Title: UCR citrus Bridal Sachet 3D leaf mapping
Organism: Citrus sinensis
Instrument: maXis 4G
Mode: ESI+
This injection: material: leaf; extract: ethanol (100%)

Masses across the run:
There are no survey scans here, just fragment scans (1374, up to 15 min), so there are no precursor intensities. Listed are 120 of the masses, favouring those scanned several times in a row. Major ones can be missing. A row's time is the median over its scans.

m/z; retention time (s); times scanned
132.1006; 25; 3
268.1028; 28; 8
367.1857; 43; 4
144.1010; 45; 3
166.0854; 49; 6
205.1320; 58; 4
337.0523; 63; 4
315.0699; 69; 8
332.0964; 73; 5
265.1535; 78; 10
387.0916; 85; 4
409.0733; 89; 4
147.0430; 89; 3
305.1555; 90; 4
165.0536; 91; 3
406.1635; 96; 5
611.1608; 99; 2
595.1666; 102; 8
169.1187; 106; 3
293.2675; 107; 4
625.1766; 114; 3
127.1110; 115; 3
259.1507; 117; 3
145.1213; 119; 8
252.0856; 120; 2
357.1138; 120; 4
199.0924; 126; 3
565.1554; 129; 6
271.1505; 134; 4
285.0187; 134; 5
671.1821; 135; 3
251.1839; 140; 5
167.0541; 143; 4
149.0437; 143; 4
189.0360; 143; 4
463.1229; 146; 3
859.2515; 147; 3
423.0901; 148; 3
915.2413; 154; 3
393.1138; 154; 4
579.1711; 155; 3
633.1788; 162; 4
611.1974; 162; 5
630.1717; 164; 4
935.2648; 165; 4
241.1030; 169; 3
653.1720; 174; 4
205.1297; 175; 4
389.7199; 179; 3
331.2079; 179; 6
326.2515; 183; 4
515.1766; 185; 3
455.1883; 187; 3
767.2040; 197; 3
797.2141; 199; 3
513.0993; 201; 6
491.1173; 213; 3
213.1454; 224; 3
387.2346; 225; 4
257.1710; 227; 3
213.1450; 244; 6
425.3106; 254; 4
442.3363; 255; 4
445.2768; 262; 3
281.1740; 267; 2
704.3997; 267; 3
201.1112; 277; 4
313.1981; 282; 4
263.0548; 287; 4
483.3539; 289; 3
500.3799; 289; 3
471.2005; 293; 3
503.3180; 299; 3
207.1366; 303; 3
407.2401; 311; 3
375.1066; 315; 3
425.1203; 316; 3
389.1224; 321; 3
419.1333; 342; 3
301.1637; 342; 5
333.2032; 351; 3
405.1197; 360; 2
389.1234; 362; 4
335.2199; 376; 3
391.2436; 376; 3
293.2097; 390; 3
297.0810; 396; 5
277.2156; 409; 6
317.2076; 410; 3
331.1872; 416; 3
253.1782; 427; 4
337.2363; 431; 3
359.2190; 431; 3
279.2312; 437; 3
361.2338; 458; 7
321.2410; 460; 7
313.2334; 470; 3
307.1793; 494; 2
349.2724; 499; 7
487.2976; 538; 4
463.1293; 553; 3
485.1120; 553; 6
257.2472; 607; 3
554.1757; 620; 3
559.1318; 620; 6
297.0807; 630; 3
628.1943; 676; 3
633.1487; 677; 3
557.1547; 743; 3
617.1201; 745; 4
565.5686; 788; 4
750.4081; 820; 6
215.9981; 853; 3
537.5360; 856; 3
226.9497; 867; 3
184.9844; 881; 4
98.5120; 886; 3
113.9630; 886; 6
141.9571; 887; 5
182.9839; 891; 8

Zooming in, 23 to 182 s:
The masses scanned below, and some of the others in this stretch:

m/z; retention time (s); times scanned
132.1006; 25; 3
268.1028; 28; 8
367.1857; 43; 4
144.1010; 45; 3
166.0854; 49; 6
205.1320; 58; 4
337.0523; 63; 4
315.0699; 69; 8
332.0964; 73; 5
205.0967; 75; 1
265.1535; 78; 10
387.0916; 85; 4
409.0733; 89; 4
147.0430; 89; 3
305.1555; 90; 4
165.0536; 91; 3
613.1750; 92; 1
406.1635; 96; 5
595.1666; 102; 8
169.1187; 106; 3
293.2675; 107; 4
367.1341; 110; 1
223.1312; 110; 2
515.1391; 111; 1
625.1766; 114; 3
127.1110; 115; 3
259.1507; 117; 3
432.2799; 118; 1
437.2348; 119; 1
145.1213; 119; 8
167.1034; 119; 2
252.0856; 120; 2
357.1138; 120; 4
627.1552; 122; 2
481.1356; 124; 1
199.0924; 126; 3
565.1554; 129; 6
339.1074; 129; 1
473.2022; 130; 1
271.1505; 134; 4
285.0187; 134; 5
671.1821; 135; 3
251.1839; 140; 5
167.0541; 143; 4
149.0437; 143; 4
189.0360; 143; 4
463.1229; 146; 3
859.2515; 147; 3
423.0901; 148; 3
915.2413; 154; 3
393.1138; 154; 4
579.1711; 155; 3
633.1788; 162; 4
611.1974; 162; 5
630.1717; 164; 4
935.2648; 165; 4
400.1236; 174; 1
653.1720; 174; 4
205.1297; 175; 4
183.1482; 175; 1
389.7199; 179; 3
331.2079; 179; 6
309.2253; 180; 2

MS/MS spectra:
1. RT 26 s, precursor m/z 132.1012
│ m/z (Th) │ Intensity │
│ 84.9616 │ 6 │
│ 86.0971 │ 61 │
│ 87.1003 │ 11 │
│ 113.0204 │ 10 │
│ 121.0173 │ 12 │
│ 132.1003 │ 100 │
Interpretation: Likely formula C6H13NO2 ([M+H]+, ion C6H14NO2+).
Peak assignments:
- 132.1003 precursor
- 86.0971 C5H12N+
Ranked candidates for C6H13NO2 [M+H]+:
- Leucine, CC(C)CC(N)C(=O)O: 27%
- Isoleucine, CCC(C)C(N)C(=O)O: 3%
- something else: 70%

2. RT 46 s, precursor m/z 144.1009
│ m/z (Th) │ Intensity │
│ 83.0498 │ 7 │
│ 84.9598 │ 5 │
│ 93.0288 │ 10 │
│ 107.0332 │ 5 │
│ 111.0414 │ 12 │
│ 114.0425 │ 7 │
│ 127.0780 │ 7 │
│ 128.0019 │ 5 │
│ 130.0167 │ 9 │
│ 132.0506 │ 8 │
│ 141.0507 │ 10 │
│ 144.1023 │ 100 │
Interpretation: Ion formula probably C7H14NO2+. This scan alone may not settle the call.

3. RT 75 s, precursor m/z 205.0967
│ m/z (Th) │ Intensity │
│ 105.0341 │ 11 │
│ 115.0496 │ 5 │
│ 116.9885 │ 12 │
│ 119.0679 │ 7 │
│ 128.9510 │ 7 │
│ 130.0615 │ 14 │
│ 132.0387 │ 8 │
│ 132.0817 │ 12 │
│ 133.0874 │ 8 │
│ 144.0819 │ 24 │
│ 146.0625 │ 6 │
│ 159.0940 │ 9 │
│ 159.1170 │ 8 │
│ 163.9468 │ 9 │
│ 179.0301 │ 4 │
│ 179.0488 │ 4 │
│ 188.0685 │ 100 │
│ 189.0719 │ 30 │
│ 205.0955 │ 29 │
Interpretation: Likely formula C11H12N2O2 ([M+H]+, ion C11H13N2O2+).
Peak assignments:
- 205.0955 precursor
- 188.0685 C11H10NO2+
- 132.0817 C9H10N+
- 115.0496 C4H7N2O2+
- 105.0341 C7H5O+
Ranked candidates for C11H12N2O2 [M+H]+:
- Tryptophan, NC(Cc1c[nH]c2ccccc12)C(=O)O: 13%
- 2-(1H-indol-3-ylmethylamino)acetic acid, O=C(O)CNCc1c[nH]c2ccccc12: 4%
- something else: 83%

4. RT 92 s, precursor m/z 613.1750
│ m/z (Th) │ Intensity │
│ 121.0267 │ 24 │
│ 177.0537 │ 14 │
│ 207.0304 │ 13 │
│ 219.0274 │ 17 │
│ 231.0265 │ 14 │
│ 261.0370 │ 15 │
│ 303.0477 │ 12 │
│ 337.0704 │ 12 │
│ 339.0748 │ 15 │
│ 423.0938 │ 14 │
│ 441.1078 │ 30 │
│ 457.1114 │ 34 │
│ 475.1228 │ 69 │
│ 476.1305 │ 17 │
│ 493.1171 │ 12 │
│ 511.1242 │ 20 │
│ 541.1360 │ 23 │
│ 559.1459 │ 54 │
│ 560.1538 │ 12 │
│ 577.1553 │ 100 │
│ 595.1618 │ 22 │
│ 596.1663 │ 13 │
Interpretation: Likely formula C27H32O16 ([M+H]+, ion C27H33O16+).
Peak assignments:
- 595.1618 C27H31O15+
- 577.1553 C27H29O14+
- 559.1459 C27H27O13+
- 541.1360 C27H25O12+
- 493.1171 C19H25O15+
- 475.1228 C23H23O11+
- 339.0748 C8H19O14+
- 337.0704 C19H13O6+
- 303.0477 C15H11O7+
- 261.0370 C13H9O6+
- 231.0265 C12H7O5+
- 219.0274 C11H7O5+
- 177.0537 C10H9O3+
- 121.0267 C7H5O2+
Ranked candidates for C27H32O16 [M+H]+:
- O=C(CC(=O)c1c(O)c(C2OC(CO)C(O)C(O)C2O)c(O)c(C2OC(CO)C(O)C(O)C2O)c1O)c1ccc(O)cc1: 15%
- O=C1CC(O)(c2ccc(O)cc2)Oc2c1c(O)c(C1OC(CO)C(O)C(O)C1O)c(O)c2C1OC(CO)C(O)C(O)C1O: 10%
- something else: 75%

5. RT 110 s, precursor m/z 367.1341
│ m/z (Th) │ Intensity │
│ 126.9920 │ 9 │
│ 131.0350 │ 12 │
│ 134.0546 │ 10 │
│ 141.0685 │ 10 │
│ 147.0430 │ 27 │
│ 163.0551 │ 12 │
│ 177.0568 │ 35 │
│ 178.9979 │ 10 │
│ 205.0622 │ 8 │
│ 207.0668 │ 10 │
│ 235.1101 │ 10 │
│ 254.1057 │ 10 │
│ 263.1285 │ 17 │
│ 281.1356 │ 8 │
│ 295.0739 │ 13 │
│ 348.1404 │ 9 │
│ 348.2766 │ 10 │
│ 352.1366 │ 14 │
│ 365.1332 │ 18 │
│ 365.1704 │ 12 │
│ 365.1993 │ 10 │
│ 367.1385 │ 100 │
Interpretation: Ion formula probably C16H24NaO8+. This scan alone may not settle the call.

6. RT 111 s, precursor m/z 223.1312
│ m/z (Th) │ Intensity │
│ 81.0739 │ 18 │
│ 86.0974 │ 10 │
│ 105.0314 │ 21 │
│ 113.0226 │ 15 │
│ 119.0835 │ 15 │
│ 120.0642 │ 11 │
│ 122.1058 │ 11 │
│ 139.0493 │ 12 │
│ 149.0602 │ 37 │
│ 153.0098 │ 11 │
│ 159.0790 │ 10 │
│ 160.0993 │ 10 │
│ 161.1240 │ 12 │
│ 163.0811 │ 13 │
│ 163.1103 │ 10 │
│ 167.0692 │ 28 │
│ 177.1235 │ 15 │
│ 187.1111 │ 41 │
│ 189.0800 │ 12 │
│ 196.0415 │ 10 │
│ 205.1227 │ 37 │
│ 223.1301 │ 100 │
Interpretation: Mass differences fit 2 H2O to 187.1111, C4H8 to 167.0692, C2H4O2 to 163.1103. Fragments with one fitting formula: 86.0974 C5H12N+. Often a marker: 86.0974 (leucine or isoleucine immonium); isomers are possible.

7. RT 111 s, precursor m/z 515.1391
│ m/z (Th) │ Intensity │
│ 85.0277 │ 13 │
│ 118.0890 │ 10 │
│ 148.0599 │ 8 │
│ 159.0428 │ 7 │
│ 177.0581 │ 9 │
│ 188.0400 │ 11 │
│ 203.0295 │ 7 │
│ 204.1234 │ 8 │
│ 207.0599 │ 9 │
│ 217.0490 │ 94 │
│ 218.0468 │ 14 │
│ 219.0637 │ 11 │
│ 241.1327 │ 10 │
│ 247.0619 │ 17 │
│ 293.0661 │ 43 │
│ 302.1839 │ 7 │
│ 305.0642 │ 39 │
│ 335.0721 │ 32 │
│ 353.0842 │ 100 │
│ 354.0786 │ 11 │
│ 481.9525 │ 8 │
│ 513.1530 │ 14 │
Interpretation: The ion is C22H27O14+. This scan alone may not settle the call.
Peak assignments:
- 353.0842 C16H17O9+
- 335.0721 C16H15O8+
- 305.0642 C15H13O7+
- 293.0661 C14H13O7+
- 219.0637 C12H11O4+
- 217.0490 C12H9O4+
- 159.0428 C10H7O2+
- 85.0277 C4H5O2+

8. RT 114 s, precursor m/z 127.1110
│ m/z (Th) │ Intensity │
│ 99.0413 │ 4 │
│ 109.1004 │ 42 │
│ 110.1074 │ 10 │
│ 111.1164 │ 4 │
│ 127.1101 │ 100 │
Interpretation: Likely formula C8H14O ([M+H]+, ion C8H15O+).
Peak assignments:
- 127.1101 precursor
- 109.1004 C8H13+

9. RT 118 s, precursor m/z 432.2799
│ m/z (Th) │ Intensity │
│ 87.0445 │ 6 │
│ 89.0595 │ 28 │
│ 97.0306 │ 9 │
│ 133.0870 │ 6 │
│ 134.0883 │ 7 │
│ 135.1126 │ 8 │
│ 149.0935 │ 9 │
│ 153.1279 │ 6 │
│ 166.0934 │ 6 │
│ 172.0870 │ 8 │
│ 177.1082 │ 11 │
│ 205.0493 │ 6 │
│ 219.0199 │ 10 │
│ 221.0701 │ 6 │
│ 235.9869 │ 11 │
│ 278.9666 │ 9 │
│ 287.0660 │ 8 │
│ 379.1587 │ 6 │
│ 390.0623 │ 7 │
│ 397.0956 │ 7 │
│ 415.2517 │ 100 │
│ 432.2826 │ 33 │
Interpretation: Likely Nonaethylene glycol, OCCOCCOCCOCCOCCOCCOCCOCCOCCO (C18H38O10, [M+NH4]+). This scan alone may not settle the call.
Peak assignments:
- 432.2826 precursor
- 415.2517 C18H39O10+
- 153.1279 C10H17O+
- 133.0870 C6H13O3+ (*CCOCCOCCO)
- 89.0595 C4H9O2+ (*CCOCCO)
- 87.0445 C4H7O2+
Ranked candidates for C18H38O10 [M+NH4]+:
- Nonaethylene glycol, OCCOCCOCCOCCOCCOCCOCCOCCOCCO: 81%
- something else: 19%

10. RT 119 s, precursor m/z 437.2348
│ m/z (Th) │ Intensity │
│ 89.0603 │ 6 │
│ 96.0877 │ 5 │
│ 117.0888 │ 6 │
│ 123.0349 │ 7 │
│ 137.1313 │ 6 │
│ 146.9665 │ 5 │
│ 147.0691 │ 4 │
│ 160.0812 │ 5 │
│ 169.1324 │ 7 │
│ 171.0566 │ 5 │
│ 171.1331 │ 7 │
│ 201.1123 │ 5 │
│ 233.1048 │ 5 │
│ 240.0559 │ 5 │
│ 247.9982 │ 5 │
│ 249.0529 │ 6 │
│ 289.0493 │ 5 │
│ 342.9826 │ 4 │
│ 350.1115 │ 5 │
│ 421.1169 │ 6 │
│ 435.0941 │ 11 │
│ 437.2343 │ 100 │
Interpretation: Comes out with scan 9, and the two masses fit one molecule, C18H38O10, as [M+NH4]+ there and [M+Na]+ here. That would make the ion C18H38NaO10+.

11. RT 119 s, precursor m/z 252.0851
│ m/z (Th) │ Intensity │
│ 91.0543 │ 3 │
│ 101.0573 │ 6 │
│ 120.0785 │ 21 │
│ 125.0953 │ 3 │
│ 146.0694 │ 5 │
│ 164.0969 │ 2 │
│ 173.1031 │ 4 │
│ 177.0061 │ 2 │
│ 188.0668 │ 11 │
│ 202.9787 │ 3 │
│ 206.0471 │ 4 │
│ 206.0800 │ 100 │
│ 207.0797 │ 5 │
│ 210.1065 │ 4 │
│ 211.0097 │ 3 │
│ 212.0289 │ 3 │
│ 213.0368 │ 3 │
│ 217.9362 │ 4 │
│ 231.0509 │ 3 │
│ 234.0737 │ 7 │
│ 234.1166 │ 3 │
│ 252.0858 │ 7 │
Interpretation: Likely n-carboxyacetyl-d-phenylalanine, O=C(O)CC(=O)NC(Cc1ccccc1)C(=O)O (C12H13NO5, [M+H]+). Class: Carboxylic acids and derivatives. This scan alone may not settle the call.
Peak assignments:
- 252.0858 precursor
- 234.0737 C12H12NO4+
- 206.0800 C11H12NO3+
Ranked candidates for C12H13NO5 [M+H]+:
- n-carboxyacetyl-d-phenylalanine, O=C(O)CC(=O)NC(Cc1ccccc1)C(=O)O: 70%
- something else: 30%

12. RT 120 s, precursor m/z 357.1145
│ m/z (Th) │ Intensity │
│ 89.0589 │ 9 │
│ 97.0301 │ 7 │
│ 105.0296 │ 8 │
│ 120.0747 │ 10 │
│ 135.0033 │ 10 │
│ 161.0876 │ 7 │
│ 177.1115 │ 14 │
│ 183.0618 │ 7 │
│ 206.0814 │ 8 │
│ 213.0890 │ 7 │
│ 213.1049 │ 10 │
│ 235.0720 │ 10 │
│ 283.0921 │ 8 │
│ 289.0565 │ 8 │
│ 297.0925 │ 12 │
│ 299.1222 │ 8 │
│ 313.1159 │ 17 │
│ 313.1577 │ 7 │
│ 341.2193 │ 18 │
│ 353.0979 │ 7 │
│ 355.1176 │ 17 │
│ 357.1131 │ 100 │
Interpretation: The ion is C14H22NaO9+. Another ion of the same compound would help confirm this.

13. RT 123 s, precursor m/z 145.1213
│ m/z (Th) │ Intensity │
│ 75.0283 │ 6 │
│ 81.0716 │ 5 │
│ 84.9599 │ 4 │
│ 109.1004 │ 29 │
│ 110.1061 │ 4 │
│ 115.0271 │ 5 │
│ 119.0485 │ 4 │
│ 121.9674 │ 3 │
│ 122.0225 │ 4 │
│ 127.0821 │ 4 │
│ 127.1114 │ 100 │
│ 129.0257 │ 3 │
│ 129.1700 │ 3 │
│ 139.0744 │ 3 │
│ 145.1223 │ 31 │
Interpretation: Likely formula C8H16O2 ([M+H]+, ion C8H17O2+). This scan alone may not settle the call.
Peak assignments:
- 145.1223 precursor
- 127.1114 C8H15O+
- 109.1004 C8H13+

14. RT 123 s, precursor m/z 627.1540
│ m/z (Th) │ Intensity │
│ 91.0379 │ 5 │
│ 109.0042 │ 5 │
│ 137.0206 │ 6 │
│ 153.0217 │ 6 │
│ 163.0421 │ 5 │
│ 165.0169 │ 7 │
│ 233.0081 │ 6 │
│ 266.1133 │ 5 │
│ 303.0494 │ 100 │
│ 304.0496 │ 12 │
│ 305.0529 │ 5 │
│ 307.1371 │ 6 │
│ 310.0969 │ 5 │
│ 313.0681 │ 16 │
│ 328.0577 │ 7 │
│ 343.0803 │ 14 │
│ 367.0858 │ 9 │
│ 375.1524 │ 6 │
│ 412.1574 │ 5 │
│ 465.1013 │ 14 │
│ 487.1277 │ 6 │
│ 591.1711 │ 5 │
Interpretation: Tentatively O=c1c(O)c(-c2ccc(O)c(O)c2)oc2cc(OC3OC(CO)C(OC4OC(CO)C(O)C(O)C4O)C(O)C3O)cc(O)c12 or a related isomer (C27H30O17, [M+H]+).
Peak assignments:
- 465.1013 C21H21O12+
- 367.0858 C13H19O12+
- 343.0803 C18H15O7+
- 313.0681 C17H13O6+
- 307.1371 C13H23O8+
- 303.0494 C15H11O7+
- 165.0169 C8H5O4+
- 91.0379 C3H7O3+

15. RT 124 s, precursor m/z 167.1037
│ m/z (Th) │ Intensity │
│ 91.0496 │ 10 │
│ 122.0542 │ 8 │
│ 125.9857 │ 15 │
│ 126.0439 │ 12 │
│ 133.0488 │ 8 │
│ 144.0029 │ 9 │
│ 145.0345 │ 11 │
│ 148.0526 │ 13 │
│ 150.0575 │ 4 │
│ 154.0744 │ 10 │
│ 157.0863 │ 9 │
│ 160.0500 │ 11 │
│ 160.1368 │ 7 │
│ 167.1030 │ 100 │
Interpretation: Appears at about the same time as scan 13, and the two masses fit one molecule, C8H16O2, as [M+H]+ there and [M+Na]+ here. From this scan alone: Ion formula probably C6H11N6+. This scan alone may not settle the call.

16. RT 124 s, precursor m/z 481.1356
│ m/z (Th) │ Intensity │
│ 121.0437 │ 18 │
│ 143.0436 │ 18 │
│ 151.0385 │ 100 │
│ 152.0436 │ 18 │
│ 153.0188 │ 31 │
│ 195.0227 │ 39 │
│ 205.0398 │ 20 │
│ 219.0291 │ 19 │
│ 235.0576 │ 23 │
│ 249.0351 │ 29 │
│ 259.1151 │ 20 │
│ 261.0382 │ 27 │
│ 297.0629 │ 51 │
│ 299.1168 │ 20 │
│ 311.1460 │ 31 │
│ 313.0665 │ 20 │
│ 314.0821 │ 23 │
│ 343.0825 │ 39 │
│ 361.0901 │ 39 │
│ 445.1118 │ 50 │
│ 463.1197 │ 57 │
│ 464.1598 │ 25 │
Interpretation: Mass differences fit 2 H2O to 445.1118. Fragments with one fitting formula: 143.0436 C5H7N2O3+.

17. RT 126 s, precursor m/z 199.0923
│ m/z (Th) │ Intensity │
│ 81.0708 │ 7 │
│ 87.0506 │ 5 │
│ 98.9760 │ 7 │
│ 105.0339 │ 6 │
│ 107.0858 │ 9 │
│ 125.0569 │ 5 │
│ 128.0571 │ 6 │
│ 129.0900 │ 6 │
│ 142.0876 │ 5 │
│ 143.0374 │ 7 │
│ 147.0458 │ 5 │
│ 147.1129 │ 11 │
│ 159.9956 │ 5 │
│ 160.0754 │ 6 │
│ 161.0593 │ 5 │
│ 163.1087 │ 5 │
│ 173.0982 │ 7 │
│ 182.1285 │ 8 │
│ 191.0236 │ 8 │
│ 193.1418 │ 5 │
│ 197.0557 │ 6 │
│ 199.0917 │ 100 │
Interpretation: Ion formula probably C8H16NaO4+. Another ion of the same compound would help confirm this.

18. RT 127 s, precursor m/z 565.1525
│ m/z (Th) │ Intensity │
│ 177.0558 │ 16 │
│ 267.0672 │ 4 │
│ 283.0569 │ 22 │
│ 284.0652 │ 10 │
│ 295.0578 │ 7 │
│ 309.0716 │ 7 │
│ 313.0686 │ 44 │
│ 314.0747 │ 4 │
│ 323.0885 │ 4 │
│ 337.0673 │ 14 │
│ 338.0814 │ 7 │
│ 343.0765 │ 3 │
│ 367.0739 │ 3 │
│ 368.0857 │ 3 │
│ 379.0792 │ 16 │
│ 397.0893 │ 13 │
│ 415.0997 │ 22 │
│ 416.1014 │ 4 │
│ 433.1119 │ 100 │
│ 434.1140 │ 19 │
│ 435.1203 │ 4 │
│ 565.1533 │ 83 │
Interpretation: Likely formula C26H28O14 ([M+H]+, ion C26H29O14+).
Peak assignments:
- 565.1533 precursor
- 433.1119 C21H21O10+
- 415.0997 C21H19O9+
- 397.0893 C21H17O8+
- 337.0673 C19H13O6+
- 323.0885 C19H15O5+
- 313.0686 C17H13O6+
- 295.0578 C17H11O5+
- 283.0569 C16H11O5+
Ranked candidates for C26H28O14 [M+H]+:
- Isovitexin 2''-O-arabinoside, O=c1cc(-c2ccc(O)cc2)oc2cc(O)c(C3OC(CO)C(O)C(O)C3OC3OCC(O)C(O)C3O)c(O)c12: 10%
- O=c1cc(-c2ccc(O)cc2)oc2c(C3OC(CO)C(O)C(O)C3OC3OCC(O)C(O)C3O)c(O)cc(O)c12: 6%
- O=c1cc(-c2ccc(O)cc2)oc2c(C3OC(CO)C(O)C(O)C3OC3OC(CO)C(O)C3O)c(O)cc(O)c12: 4%
- something else: 80%

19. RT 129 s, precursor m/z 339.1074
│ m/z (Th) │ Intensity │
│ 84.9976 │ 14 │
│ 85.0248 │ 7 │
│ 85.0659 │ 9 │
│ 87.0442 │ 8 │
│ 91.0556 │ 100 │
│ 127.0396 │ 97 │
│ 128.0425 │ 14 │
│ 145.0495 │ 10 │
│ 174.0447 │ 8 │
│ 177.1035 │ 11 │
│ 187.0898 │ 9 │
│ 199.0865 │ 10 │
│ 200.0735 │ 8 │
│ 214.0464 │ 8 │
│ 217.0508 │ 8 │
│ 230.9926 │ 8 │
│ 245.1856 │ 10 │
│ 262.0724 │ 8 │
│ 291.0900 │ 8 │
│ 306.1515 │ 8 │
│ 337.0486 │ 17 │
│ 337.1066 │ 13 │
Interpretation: Ion formula probably C16H19O8+. This scan alone may not settle the call.

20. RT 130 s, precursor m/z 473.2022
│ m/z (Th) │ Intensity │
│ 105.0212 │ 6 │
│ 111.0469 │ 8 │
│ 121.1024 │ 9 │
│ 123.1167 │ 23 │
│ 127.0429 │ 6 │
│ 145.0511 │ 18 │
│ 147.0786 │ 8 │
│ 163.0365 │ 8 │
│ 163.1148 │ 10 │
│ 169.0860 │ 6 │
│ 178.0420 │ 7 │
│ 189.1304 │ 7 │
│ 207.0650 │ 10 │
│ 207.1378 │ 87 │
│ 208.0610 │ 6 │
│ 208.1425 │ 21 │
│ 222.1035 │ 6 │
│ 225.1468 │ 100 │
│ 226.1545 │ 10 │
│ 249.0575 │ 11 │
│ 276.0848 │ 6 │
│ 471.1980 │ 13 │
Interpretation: Likely formula C22H32O11 ([M+H]+, ion C22H33O11+).
Peak assignments:
- 249.0575 C9H13O8+
- 225.1468 C13H21O3+
- 207.1378 C13H19O2+
- 207.0650 C11H11O4+
- 169.0860 C9H13O3+
- 147.0786 C10H11O+
- 123.1167 C9H15+

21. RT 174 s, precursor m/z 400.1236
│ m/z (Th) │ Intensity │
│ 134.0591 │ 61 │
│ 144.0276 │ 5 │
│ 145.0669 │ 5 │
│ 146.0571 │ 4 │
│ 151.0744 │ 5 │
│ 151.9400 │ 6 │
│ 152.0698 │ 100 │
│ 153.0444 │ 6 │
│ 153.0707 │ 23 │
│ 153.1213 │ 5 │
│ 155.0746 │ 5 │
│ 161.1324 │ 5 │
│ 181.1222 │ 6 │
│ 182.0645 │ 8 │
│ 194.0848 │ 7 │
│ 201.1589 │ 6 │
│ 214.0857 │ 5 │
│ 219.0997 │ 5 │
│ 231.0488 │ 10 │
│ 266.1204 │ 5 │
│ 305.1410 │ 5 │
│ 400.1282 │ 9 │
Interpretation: Likely formula C17H21NO10 ([M+H]+, ion C17H22NO10+).
Peak assignments:
- 231.0488 C9H11O7+
- 219.0997 C13H15O3+
- 214.0857 C13H12NO2+
- 182.0645 C5H12NO6+
- 181.1222 C11H17O2+
- 161.1324 C12H17+
- 152.0698 C8H10NO2+
- 151.0744 C9H11O2+
- 144.0276 C5H6NO4+
- 134.0591 C8H8NO+
Ranked candidates for C17H21NO10 [M+H]+:
- CNc1ccccc1C(=O)OC1OC(COC(=O)CC(=O)O)C(O)C(O)C1O (in silico): 14%
- something else: 86%

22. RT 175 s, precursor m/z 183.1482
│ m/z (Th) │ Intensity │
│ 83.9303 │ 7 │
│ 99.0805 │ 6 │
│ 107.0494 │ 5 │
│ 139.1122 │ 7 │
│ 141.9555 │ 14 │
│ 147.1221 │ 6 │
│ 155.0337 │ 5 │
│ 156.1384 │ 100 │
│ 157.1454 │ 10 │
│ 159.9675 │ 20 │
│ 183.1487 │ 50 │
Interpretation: Likely formula C10H18N2O ([M+H]+, ion C10H19N2O+).
Peak assignments:
- 183.1487 precursor
- 156.1384 C9H18NO+
- 139.1122 C9H15O+
- 99.0805 C6H11O+

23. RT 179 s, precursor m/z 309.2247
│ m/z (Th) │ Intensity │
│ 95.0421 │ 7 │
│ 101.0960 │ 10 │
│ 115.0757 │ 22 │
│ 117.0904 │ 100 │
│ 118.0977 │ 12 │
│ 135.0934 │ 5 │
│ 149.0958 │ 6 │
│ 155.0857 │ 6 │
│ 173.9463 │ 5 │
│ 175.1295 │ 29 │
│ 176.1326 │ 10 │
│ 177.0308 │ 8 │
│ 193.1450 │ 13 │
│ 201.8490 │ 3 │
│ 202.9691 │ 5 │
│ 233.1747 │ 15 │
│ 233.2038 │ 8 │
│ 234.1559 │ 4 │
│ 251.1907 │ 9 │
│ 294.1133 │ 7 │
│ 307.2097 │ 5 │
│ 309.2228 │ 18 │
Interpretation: Likely formula C15H32O6 ([M+H]+, ion C15H33O6+). This scan alone may not settle the call.
Peak assignments:
- 309.2228 precursor
- 233.1747 C12H25O4+
- 149.0958 C10H13O+
- 117.0904 C6H13O2+
- 115.0757 C6H11O2+
- 101.0960 C6H13O+
Ranked candidates for C15H32O6 [M+H]+:
- PPG (5), CC(O)COC(C)COC(C)COC(C)COC(C)CO: 22%
- CC(O)COC(C)COCC(C)OCC(C)OCC(C)O: 3%
- something else: 75%

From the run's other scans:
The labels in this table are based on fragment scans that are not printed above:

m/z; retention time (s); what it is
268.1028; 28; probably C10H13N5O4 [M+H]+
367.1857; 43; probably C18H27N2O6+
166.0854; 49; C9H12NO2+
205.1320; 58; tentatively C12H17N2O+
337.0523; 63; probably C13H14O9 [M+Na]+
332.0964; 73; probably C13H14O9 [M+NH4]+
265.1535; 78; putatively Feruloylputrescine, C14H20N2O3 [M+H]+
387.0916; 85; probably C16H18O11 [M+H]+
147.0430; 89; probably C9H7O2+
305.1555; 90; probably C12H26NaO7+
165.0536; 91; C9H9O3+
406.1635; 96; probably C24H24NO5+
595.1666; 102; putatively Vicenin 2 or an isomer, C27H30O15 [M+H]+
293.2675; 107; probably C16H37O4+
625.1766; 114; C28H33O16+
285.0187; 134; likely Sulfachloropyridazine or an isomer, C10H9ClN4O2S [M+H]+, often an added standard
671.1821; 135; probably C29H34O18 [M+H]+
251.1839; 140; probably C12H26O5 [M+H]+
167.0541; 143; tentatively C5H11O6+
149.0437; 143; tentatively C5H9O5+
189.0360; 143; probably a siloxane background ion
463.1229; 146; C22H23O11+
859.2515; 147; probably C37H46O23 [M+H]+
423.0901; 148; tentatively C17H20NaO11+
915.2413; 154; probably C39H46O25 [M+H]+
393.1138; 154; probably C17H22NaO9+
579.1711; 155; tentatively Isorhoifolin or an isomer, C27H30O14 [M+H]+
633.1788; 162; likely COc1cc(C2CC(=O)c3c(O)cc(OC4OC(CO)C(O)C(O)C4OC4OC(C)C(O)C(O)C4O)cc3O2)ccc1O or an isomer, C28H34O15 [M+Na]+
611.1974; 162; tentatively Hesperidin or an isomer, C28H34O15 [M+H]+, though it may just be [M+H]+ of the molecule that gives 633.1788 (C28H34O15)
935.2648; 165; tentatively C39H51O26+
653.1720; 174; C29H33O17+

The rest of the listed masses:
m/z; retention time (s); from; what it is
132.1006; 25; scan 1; probably C6H13NO2 [M+H]+
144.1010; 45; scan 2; tentatively C7H14NO2+
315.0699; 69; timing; probably [M+H]+ of the molecule that gives 332.0964 (C13H14O9)
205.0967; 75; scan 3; probably C11H12N2O2 [M+H]+
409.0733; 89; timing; probably [M+Na]+ of the molecule that gives 387.0916 (C16H18O11)
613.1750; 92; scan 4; probably C27H32O16 [M+H]+
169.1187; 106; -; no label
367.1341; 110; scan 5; tentatively C16H24NaO8+
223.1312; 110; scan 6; no label
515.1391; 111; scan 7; probably C22H27O14+
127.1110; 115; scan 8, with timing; probably [M+H-H2O]+ of the molecule that gives 145.1213 (C8H16O2)
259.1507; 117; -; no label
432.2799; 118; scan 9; likely Nonaethylene glycol, C18H38O10 [M+NH4]+, usually a lab contaminant
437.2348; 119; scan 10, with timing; probably [M+Na]+ of the molecule that gives 432.2799 (likely Nonaethylene glycol), usually a lab contaminant
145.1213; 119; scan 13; probably C8H16O2 [M+H]+
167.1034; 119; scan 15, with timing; tentatively C6H11N6+, though it may just be [M+Na]+ of the molecule that gives 145.1213 (C8H16O2)
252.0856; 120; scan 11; likely n-carboxyacetyl-d-phenylalanine, C12H13NO5 [M+H]+
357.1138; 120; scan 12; probably C14H22NaO9+
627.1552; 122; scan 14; tentatively O=c1c(O)c(-c2ccc(O)c(O)c2)oc2cc(OC3OC(CO)C(OC4OC(CO)C(O)C(O)C4O)C(O)C3O)cc(O)c12 or an isomer, C27H30O17 [M+H]+
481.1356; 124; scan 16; no label
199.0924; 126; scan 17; tentatively C8H16NaO4+
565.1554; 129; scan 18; probably C26H28O14 [M+H]+
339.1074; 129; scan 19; tentatively C16H19O8+
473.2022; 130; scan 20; probably C22H32O11 [M+H]+
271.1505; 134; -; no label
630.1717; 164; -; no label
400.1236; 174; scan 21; probably C17H21NO10 [M+H]+
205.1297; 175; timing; probably [M+Na]+ of the molecule that gives 183.1482 (C10H18N2O)
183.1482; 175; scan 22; probably C10H18N2O [M+H]+
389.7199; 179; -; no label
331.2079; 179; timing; probably [M+Na]+ of the molecule that gives 309.2253 (C15H32O6)
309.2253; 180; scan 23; probably C15H32O6 [M+H]+

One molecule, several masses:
- At 73 s, 2 masses probably come from one molecule, C13H14O9: 332.0964 [M+NH4]+ and 315.0699 [M+H]+.
- At 85 s, 2 masses probably come from one molecule, C16H18O11: 387.0916 [M+H]+ and 409.0733 [M+Na]+.
- At 118 s, 2 masses probably come from one molecule, likely Nonaethylene glycol (C18H38O10), usually a lab contaminant: 432.2799 [M+NH4]+ and 437.2348 [M+Na]+.
- At 119 s, 2 masses probably come from one molecule, C8H16O2: 145.1213 [M+H]+ and 127.1110 [M+H-H2O]+.
- At 175 s, 2 masses probably come from one molecule, C10H18N2O: 183.1482 [M+H]+ and 205.1297 [M+Na]+.
- At 180 s, 2 masses probably come from one molecule, C15H32O6: 309.2253 [M+H]+ and 331.2079 [M+Na]+.